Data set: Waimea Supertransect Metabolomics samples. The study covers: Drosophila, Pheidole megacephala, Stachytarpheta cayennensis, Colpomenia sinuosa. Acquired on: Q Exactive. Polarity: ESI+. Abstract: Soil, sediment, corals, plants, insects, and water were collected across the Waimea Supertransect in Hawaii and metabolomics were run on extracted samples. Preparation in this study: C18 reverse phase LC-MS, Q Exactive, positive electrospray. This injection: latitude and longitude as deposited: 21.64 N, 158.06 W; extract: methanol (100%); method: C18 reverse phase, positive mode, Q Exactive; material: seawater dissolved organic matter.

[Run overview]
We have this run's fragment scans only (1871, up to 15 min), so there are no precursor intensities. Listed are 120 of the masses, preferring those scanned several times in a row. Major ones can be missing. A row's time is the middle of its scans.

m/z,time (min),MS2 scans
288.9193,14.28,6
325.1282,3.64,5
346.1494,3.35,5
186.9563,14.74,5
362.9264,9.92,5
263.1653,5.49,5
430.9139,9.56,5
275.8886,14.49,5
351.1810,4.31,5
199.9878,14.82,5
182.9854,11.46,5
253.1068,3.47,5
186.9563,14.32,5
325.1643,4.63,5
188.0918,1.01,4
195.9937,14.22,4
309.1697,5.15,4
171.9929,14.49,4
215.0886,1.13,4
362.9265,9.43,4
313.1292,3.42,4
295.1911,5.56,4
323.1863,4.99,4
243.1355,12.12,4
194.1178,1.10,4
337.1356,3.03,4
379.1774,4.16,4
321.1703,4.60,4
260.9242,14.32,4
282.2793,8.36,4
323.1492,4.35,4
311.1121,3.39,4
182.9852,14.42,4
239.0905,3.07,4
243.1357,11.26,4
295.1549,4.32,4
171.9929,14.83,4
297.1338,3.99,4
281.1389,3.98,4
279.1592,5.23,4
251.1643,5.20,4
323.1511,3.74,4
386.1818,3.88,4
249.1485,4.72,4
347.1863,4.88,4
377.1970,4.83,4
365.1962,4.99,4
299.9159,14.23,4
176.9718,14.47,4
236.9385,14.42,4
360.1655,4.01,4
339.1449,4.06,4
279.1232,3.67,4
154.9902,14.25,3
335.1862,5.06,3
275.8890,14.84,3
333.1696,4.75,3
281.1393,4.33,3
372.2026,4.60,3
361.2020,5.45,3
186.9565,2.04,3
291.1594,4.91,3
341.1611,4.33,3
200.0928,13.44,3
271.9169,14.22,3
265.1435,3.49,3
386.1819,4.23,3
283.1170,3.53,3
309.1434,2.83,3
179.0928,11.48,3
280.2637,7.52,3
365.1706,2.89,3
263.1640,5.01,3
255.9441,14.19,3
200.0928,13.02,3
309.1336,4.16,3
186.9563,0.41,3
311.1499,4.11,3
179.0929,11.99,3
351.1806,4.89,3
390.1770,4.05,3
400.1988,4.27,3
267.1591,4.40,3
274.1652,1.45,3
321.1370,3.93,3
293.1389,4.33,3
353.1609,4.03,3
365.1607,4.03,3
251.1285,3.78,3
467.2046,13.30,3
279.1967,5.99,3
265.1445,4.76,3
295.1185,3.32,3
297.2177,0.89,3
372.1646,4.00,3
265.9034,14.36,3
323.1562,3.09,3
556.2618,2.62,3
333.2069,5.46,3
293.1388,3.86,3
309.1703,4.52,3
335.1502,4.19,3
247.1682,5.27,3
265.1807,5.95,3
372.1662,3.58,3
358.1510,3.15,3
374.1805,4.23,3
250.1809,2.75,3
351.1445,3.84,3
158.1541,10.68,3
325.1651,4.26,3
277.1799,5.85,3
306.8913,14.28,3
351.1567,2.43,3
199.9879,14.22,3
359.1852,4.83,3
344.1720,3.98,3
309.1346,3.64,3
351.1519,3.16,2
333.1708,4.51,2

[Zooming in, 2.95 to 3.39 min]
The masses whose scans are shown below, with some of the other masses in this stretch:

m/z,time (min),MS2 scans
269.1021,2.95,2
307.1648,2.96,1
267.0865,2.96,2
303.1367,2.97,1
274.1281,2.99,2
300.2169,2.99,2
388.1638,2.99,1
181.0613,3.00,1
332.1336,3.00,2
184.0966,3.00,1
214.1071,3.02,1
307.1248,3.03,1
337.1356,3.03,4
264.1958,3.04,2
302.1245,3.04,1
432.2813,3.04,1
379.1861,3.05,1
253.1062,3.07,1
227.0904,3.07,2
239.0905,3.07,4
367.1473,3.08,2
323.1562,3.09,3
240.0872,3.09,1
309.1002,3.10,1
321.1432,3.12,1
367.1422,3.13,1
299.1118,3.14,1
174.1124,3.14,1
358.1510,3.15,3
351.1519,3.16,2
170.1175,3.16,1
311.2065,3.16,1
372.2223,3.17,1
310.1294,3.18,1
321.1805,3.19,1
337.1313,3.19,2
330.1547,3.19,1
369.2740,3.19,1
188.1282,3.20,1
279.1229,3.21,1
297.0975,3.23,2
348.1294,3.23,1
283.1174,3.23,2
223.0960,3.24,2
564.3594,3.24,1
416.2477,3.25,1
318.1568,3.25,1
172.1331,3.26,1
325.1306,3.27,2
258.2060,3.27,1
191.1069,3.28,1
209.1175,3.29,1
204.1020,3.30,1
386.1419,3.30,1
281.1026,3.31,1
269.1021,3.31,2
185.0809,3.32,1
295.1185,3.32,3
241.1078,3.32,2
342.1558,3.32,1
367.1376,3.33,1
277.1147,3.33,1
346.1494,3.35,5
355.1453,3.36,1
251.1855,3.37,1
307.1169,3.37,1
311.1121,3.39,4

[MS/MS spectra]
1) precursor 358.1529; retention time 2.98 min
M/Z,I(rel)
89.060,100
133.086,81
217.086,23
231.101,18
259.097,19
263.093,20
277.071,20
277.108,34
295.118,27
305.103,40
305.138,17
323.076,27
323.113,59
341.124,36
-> Low-mass fragments fit 89.060 C4H9O2+.

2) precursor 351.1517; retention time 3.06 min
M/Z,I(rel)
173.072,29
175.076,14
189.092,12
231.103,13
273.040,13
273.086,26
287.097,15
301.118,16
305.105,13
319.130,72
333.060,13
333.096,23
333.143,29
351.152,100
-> Precursor loses H2O to 333.143.

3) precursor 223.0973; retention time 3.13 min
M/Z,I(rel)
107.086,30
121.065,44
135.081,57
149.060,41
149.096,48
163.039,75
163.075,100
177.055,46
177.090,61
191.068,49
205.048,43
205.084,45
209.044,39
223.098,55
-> The ion is C12H15O4+. Estimated probability 1.00.
Annotated peaks: 107.086 C8H11+ (C4H4O4 lost); 121.065 C8H9O+ (C4H6O3 lost); 135.081 C9H11O+ (C3H4O3 lost); 149.060 C9H9O2+ (C3H6O2 lost); 149.096 C10H13O+ (C2H2O3 lost); 163.039 C9H7O3+ (C3H8O lost); 163.075 C10H11O2+ (C2H4O2 lost); 177.055 C10H9O3+ (C2H6O lost); 223.098 precursor

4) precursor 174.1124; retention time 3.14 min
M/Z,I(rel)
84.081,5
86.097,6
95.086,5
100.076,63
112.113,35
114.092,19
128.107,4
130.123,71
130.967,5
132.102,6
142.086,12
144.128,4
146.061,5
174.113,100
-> The ion is C8H16NO3+. Possibly formed in the source. Estimated probability 1.00.
Annotated peaks: 84.081 C5H10N+ (C3H6O3 lost); 86.097 C5H12N+ (C3H4O3 lost); 95.086 C7H11+ (CH5NO3 lost); 100.076 C5H10NO+ (C3H6O2 lost); 112.113 C7H14N+ (CH2O3 lost); 114.092 C6H12NO+ (C2H4O2 lost); 128.107 C7H14NO+ (CH2O2 lost); 130.123 C7H16NO+ (CO2 lost); 132.102 C6H14NO2+ (C2H2O lost); 142.086 C7H12NO2+ (CH4O lost); 174.113 precursor

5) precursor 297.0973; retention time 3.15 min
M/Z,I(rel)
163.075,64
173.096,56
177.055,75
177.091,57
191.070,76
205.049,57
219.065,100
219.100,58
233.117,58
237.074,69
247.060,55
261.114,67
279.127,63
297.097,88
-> The ion is C14H17O7+. This scan alone may not settle the call. Estimated probability 0.94.
Annotated peaks: 163.075 C10H11O2+ (C4H6O5 lost); 173.096 C12H13O+ (C2H4O6 lost); 177.055 C10H9O3+ (C4H8O4 lost); 219.065 C12H11O4+ (C2H6O3 lost); 297.097 precursor

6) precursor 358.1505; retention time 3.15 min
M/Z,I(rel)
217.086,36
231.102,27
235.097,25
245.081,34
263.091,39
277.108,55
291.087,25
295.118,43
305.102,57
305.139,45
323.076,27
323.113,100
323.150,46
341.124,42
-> Likely formula C16H20O8 ([M+NH4]+, ion C16H24NO8+). Estimated probability 0.94.
Annotated peaks: 217.086 C13H13O3+; 231.102 C14H15O3+; 235.097 C13H15O4+ (C3H9NO4 lost); 245.081 C14H13O4+; 263.091 C14H15O5+; 277.108 C15H17O5+; 291.087 C15H15O6+; 295.118 C15H19O6+ (CH5NO2 lost); 305.102 C16H17O6+ (2 H2O + NH3 lost); 323.113 C16H19O7+ (H2O + NH3 lost); 341.124 C16H21O8+ (NH3 lost)

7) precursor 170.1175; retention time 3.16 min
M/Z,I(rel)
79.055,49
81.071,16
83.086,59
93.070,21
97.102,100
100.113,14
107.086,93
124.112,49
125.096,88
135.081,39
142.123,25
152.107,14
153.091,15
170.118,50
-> The ion is C9H16NO2+. Estimated probability 1.00.
Annotated peaks: 79.055 C6H7+ (C3H9NO2 lost); 81.071 C6H9+ (C3H7NO2 lost); 83.086 C6H11+ (C3H5NO2 lost); 93.070 C7H9+ (C2H7NO2 lost); 97.102 C7H13+ (C2H3NO2 lost); 100.113 C6H14N+ (C3H2O2 lost); 107.086 C8H11+ (CH5NO2 lost); 124.112 C8H14N+ (CH2O2 lost); 125.096 C8H13O+ (CH3NO lost); 135.081 C9H11O+ (H2O + NH3 lost); 142.123 C8H16NO+ (CO lost); 152.107 C9H14NO+ (H2O lost); 153.091 C9H13O2+ (NH3 lost); 170.118 precursor

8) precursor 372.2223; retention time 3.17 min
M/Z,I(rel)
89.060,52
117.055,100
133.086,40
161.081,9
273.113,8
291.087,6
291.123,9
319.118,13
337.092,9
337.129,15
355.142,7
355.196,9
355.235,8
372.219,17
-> Tentatively COC(=O)COCCOCCOCCOCCOCCOCCO or a related isomer (C15H30O9, [M+NH4]+). Estimated probability 0.51. Likely class: Carboxylic acids and derivatives.
Annotated peaks: 89.060 C4H9O2+; 117.055 C5H9O3+; 133.086 C6H13O3+; 161.081 C7H13O4+; 355.196 C15H31O9+ (NH3 lost)
Candidates for C15H30O9 [M+NH4]+, with the chance of each: COC(=O)COCCOCCOCCOCCOCCOCCO 0.17; O=C(O)CCOCCOCCOCCOCCOCCOCCO 0.04; none of these 0.79

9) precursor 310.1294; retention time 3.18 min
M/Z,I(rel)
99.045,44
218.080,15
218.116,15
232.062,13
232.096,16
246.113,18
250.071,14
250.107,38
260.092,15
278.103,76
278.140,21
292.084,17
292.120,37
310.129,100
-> Likely formula C15H19NO6 ([M+H]+, ion C15H20NO6+). Estimated probability 0.82.
Annotated peaks: 99.045 C5H7O2+; 232.062 C12H10NO4+; 246.113 C14H16NO3+ (CH2O2 + H2O lost); 250.071 C12H12NO5+ (C3H8O lost); 260.092 C14H14NO4+; 278.103 C14H16NO5+ (CH4O lost); 292.120 C15H18NO5+ (H2O lost); 310.129 precursor

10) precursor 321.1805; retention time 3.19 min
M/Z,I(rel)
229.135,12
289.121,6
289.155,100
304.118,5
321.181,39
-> Best ion formula, uncertain: C17H25N2O4+. Estimated probability 0.74.
Annotated peaks: 229.135 C14H17N2O+ (C3H8O3 lost); 289.155 C16H21N2O3+ (CH4O lost); 321.181 precursor

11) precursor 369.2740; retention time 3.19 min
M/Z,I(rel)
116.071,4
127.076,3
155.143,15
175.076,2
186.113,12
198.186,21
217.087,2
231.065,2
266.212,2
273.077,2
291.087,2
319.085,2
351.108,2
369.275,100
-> Candidate ion formulas, none certain: C20H37N2O4+, score 0.54. The first would be C20H36N2O4 as [M+H]+. Assuming C20H37N2O4+: peaks explained: 266.212 C16H28NO2+, 198.186 C12H24NO+, 186.113 C9H16NO3+, 175.076 C11H11O2+, 155.143 C10H19O+, 127.076 C7H11O2+, 116.071 C5H10NO2+.

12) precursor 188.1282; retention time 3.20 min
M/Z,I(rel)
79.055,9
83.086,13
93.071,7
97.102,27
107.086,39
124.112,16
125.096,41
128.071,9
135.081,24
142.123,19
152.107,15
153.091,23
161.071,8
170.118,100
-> Tentatively 9-amino-9-oxononanoic acid, NC(=O)CCCCCCCC(=O)O (C9H17NO3, [M+H]+). Estimated probability 0.52.
Annotated peaks: 79.055 C6H7+; 83.086 C6H11+ (C3H7NO3 lost); 93.071 C7H9+; 97.102 C7H13+ (C2H5NO3 lost); 107.086 C8H11+; 124.112 C8H14N+ (CH2O2 + H2O lost); 125.096 C8H13O+ (CH5NO2 lost); 128.071 C6H10NO2+ (C3H8O lost); 135.081 C9H11O+ (2 H2O + NH3 lost); 142.123 C8H16NO+ (CH2O2 lost); 152.107 C9H14NO+ (2 H2O lost); 153.091 C9H13O2+ (H2O + NH3 lost); 170.118 C9H16NO2+ (H2O lost)
Candidates for C9H17NO3 [M+H]+, with the chance of each: 9-amino-9-oxononanoic acid, NC(=O)CCCCCCCC(=O)O 0.52; 8-amino-7-oxononanoic acid, CC(N)C(=O)CCCCCC(=O)O 0.07; 8-amino-2-methyl-8-oxooctanoic acid, CC(CCCCCC(N)=O)C(=O)O 0.05; none of these 0.36

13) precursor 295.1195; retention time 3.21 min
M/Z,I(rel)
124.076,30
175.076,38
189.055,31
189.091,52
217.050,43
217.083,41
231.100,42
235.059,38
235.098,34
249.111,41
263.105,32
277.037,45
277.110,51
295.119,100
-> The ion is C15H19O6+. Possibly formed in the source. Estimated probability 0.93.
Annotated peaks: 175.076 C11H11O2+ (C4H8O4 lost); 189.055 C11H9O3+ (C4H10O3 lost); 189.091 C12H13O2+ (C3H6O4 lost); 217.050 C12H9O4+; 235.098 C13H15O4+ (C2H4O2 lost); 295.119 precursor

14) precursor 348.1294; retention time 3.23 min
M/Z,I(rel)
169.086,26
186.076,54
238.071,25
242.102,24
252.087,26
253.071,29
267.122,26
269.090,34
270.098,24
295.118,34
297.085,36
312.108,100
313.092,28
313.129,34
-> Precursor loses 2 H2O to 312.108, C6H10O5 to 186.076. Candidate ion formulas, none certain: C14H22NO9+, score 0.85. Assuming C14H22NO9+: fragments: 313.092 C14H17O8+, 312.108 C14H18NO7+, 270.098 C12H16NO6+, 253.071 C12H13O6+, 252.087 C12H14NO5+, 242.102 C11H16NO5+, 238.071 C11H12NO5+, 186.076 C8H12NO4+, 169.086 C9H13O3+.

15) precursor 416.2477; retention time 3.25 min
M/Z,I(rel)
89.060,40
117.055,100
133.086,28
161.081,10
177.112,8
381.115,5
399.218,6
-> Tentatively COC(=O)COCCOCCOCCOCCOCCOCCOCCO or a related isomer (C17H34O10, [M+NH4]+). Estimated probability 0.52. Likely class: Carboxylic acids and derivatives.
Annotated peaks: 89.060 C4H9O2+; 117.055 C5H9O3+; 133.086 C6H13O3+; 161.081 C7H13O4+; 177.112 C8H17O4+
Candidates for C17H34O10 [M+NH4]+, with the chance of each: COC(=O)COCCOCCOCCOCCOCCOCCOCCO 0.38; none of these 0.62

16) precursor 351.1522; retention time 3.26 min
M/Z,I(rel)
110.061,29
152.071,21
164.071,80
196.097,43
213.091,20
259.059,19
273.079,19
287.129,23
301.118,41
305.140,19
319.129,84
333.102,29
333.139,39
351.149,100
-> Low-mass fragments fit 110.061 C6H8NO+. Candidate ion formulas, none certain: C15H24N2NaO6+, score 0.33.

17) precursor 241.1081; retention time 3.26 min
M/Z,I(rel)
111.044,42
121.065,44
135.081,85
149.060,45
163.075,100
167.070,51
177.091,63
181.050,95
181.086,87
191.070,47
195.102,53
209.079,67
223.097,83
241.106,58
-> Unknown.

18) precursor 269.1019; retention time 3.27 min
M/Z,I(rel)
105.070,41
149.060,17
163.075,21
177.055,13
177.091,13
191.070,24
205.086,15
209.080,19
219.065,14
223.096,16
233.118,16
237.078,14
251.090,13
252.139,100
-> The ion is C13H17O6+. Estimated probability 1.00.
Annotated peaks: 105.070 C8H9+ (C5H8O6 lost); 149.060 C9H9O2+ (C4H8O4 lost); 163.075 C10H11O2+ (C3H6O4 lost); 177.055 C10H9O3+ (C3H8O3 lost); 177.091 C11H13O2+ (C2H4O4 lost); 191.070 C11H11O3+ (C2H6O3 lost); 205.086 C12H13O3+ (CH2O2 + H2O lost); 219.065 C12H11O4+; 223.096 C12H15O4+ (CH2O2 lost); 237.078 C12H13O5+ (CH4O lost)

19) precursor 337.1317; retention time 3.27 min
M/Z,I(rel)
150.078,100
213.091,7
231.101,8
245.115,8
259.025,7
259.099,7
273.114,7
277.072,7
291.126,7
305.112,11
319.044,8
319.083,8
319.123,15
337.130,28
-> Precursor loses H2O to 319.123.

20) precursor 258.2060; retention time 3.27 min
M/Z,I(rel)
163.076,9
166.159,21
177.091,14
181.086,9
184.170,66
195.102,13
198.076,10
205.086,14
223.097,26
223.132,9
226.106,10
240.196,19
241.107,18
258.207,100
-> Likely formula C14H27NO3 ([M+H]+, ion C14H28NO3+).

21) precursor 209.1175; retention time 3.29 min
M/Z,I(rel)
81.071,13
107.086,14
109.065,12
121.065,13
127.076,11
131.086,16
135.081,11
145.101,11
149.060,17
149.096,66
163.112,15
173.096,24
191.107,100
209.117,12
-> The ion is C12H17O3+. Estimated probability 1.00.
Annotated peaks: 81.071 C6H9+ (C6H8O3 lost); 107.086 C8H11+ (C4H6O3 lost); 109.065 C7H9O+ (C5H8O2 lost); 121.065 C8H9O+ (C4H8O2 lost); 127.076 C7H11O2+ (C5H6O lost); 131.086 C10H11+ (C2H6O3 lost); 135.081 C9H11O+ (C3H6O2 lost); 145.101 C11H13+ (CH2O2 + H2O lost); 149.060 C9H9O2+ (C3H8O lost); 149.096 C10H13O+ (C2H4O2 lost); 163.112 C11H15O+ (CH2O2 lost); 173.096 C12H13O+ (2 H2O lost); 191.107 C12H15O2+ (H2O lost); 209.117 precursor

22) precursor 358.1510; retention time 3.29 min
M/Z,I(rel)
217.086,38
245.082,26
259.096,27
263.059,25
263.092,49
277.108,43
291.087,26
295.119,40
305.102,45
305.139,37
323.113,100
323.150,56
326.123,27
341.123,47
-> The ion is C16H24NO8+. Estimated probability 1.00.
Annotated peaks: 217.086 C13H13O3+; 245.082 C14H13O4+; 263.092 C14H15O5+; 277.108 C15H17O5+; 291.087 C15H15O6+; 295.119 C15H19O6+ (CH5NO2 lost); 305.102 C16H17O6+ (2 H2O + NH3 lost); 323.113 C16H19O7+ (H2O + NH3 lost); 326.123 C15H20NO7+ (CH4O lost); 341.123 C16H21O8+ (NH3 lost)

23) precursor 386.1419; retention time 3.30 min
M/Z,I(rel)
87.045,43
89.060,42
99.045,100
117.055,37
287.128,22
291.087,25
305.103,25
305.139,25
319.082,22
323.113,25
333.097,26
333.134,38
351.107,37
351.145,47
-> Best ion formula, uncertain: C15H25NNaO9+. Another ion of the same compound would help confirm this. Estimated probability 0.87.
Annotated peaks: 87.045 C4H7O2+; 89.060 C4H9O2+; 99.045 C5H7O2+; 117.055 C5H9O3+; 291.087 C15H15O6+

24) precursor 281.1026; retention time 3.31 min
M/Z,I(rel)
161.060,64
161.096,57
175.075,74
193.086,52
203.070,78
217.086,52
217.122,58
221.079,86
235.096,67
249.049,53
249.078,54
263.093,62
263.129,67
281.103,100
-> The ion is C14H17O6+. Possibly formed in the source. Estimated probability 0.92.
Annotated peaks: 161.060 C10H9O2+ (C4H8O4 lost); 161.096 C11H13O+ (C3H4O5 lost); 175.075 C11H11O2+ (C3H6O4 lost); 193.086 C11H13O3+ (C3H4O3 lost); 217.086 C13H13O3+ (CH2O2 + H2O lost); 249.078 C13H13O5+ (CH4O lost); 263.093 C14H15O5+ (H2O lost); 281.103 precursor

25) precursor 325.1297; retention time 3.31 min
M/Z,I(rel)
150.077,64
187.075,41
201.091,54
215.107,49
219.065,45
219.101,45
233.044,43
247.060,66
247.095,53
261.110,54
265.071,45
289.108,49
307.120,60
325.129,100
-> Best ion formula, uncertain: C16H21O7+. This scan alone may not settle the call. Estimated probability 0.74.
Annotated peaks: 201.091 C13H13O2+ (C3H8O5 lost); 215.107 C14H15O2+ (C2H6O5 lost); 265.071 C13H13O6+ (C3H8O lost); 289.108 C16H17O5+ (2 H2O lost); 307.120 C16H19O6+ (H2O lost); 325.129 precursor

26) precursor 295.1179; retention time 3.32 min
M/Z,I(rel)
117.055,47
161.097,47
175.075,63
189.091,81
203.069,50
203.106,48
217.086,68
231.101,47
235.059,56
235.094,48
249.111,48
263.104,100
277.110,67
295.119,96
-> Likely formula C15H18O6 ([M+H]+, ion C15H19O6+). This scan alone may not settle the call. Estimated probability 0.86.
Annotated peaks: 117.055 C5H9O3+ (C10H10O3 lost); 161.097 C11H13O+ (C4H6O5 lost); 175.075 C11H11O2+ (C4H8O4 lost); 189.091 C12H13O2+ (C3H6O4 lost); 203.106 C13H15O2+ (C2H4O4 lost); 277.110 C15H17O5+ (H2O lost); 295.119 precursor
Candidates for C15H18O6 [M+H]+, with the chance of each: Merrilactone A, CC12OC3C4(C)C(=O)OCC4(C)C4(CC1O)OC(=O)CC324 0.10; none of these 0.90

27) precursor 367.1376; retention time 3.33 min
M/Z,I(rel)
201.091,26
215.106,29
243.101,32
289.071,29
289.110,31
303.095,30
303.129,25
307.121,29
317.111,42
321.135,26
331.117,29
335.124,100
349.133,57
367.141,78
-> The ion is C18H23O8+. This scan alone may not settle the call.

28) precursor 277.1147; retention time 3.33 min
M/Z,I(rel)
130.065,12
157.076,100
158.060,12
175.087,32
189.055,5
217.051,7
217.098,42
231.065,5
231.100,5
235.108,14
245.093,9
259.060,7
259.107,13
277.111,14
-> Unknown.

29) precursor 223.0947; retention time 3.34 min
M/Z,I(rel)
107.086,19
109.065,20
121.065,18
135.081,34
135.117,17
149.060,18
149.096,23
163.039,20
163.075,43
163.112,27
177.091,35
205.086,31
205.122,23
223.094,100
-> Best ion formula, uncertain: C10H16NaO4+. This scan alone may not settle the call. Estimated probability 0.88.
Annotated peaks: 107.086 C8H11+ (C2H5NaO4 lost); 109.065 C7H9O+ (C3H7NaO3 lost); 121.065 C8H9O+; 135.081 C9H11O+; 149.060 C9H9O2+; 149.096 C10H13O+; 163.075 C10H11O2+; 223.094 precursor

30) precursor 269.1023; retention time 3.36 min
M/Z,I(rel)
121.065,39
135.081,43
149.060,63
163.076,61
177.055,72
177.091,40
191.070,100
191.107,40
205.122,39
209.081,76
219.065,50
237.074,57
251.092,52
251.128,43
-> The ion is C13H17O6+. Estimated probability 1.00.
Annotated peaks: 121.065 C8H9O+ (C5H8O5 lost); 135.081 C9H11O+ (C4H6O5 lost); 149.060 C9H9O2+ (C4H8O4 lost); 163.076 C10H11O2+ (C3H6O4 lost); 177.055 C10H9O3+ (C3H8O3 lost); 177.091 C11H13O2+ (C2H4O4 lost); 191.070 C11H11O3+ (C2H6O3 lost); 191.107 C12H15O2+ (CH2O4 lost); 209.081 C11H13O4+ (C2H4O2 lost); 219.065 C12H11O4+; 251.092 C13H15O5+ (H2O lost)

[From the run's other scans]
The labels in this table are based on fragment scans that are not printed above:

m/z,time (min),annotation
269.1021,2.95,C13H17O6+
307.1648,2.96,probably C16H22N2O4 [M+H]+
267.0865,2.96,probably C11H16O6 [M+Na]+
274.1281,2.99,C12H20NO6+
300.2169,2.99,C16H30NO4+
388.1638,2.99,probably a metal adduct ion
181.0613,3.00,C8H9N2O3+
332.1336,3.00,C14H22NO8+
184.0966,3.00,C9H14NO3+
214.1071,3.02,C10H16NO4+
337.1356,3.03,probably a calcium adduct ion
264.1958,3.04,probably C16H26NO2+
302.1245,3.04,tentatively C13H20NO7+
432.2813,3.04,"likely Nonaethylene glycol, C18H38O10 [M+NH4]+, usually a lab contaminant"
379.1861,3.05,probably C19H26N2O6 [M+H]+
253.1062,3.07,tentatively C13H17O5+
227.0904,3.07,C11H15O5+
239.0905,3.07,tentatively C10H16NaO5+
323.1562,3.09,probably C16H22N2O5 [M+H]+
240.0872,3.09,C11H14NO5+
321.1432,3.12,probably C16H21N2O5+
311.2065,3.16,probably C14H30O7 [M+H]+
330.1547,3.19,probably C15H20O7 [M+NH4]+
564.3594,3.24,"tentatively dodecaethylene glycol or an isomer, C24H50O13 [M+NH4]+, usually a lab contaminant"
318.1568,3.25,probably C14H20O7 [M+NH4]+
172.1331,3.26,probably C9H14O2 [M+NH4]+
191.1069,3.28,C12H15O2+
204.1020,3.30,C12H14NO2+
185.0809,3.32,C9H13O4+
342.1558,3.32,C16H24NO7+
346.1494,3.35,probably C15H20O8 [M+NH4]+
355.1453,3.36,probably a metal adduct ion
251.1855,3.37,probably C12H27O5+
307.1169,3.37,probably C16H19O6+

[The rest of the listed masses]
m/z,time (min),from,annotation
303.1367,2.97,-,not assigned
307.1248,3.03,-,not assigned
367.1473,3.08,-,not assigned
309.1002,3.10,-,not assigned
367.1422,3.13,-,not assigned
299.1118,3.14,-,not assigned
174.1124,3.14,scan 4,C8H16NO3+
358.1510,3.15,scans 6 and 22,probably C16H20O8 [M+NH4]+
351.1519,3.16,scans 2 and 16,not assigned
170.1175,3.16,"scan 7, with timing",probably [M+H-H2O]+ of the molecule that gives 188.1282 (tentatively 9-amino-9-oxononanoic acid)
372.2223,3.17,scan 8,"tentatively COC(=O)COCCOCCOCCOCCOCCOCCO or an isomer, C15H30O9 [M+NH4]+, usually a lab contaminant"
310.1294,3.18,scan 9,probably C15H19NO6 [M+H]+
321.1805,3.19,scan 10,tentatively C17H25N2O4+
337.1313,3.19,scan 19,not assigned
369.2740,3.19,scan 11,not assigned
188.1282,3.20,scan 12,"tentatively 9-amino-9-oxononanoic acid, C9H17NO3 [M+H]+"
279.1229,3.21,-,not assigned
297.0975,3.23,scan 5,probably C14H17O7+
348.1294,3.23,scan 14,not assigned
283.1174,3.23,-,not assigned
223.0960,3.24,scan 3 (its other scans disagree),C12H15O4+
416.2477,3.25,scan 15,"tentatively COC(=O)COCCOCCOCCOCCOCCOCCOCCO or an isomer, C17H34O10 [M+NH4]+, usually a lab contaminant"
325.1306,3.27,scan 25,tentatively C16H21O7+
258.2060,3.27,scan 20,probably C14H27NO3 [M+H]+
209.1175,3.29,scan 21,C12H17O3+
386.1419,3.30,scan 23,tentatively C15H25NNaO9+
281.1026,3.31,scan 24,probably C14H17O6+
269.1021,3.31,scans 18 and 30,C13H17O6+
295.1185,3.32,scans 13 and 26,probably C15H18O6 [M+H]+
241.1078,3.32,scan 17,not assigned
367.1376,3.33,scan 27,probably C18H23O8+
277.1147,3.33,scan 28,not assigned
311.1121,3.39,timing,probably [M+H-H2O]+ of the molecule that gives 346.1494 (C15H20O8)

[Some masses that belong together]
- At 3.20 min, 2 masses probably come from one molecule, tentatively 9-amino-9-oxononanoic acid (C9H17NO3): 188.1282 [M+H]+ and 170.1175 [M+H-H2O]+.
- At 3.35 min, 2 masses probably come from one molecule, C15H20O8: 346.1494 [M+NH4]+ and 311.1121 [M+H-H2O]+.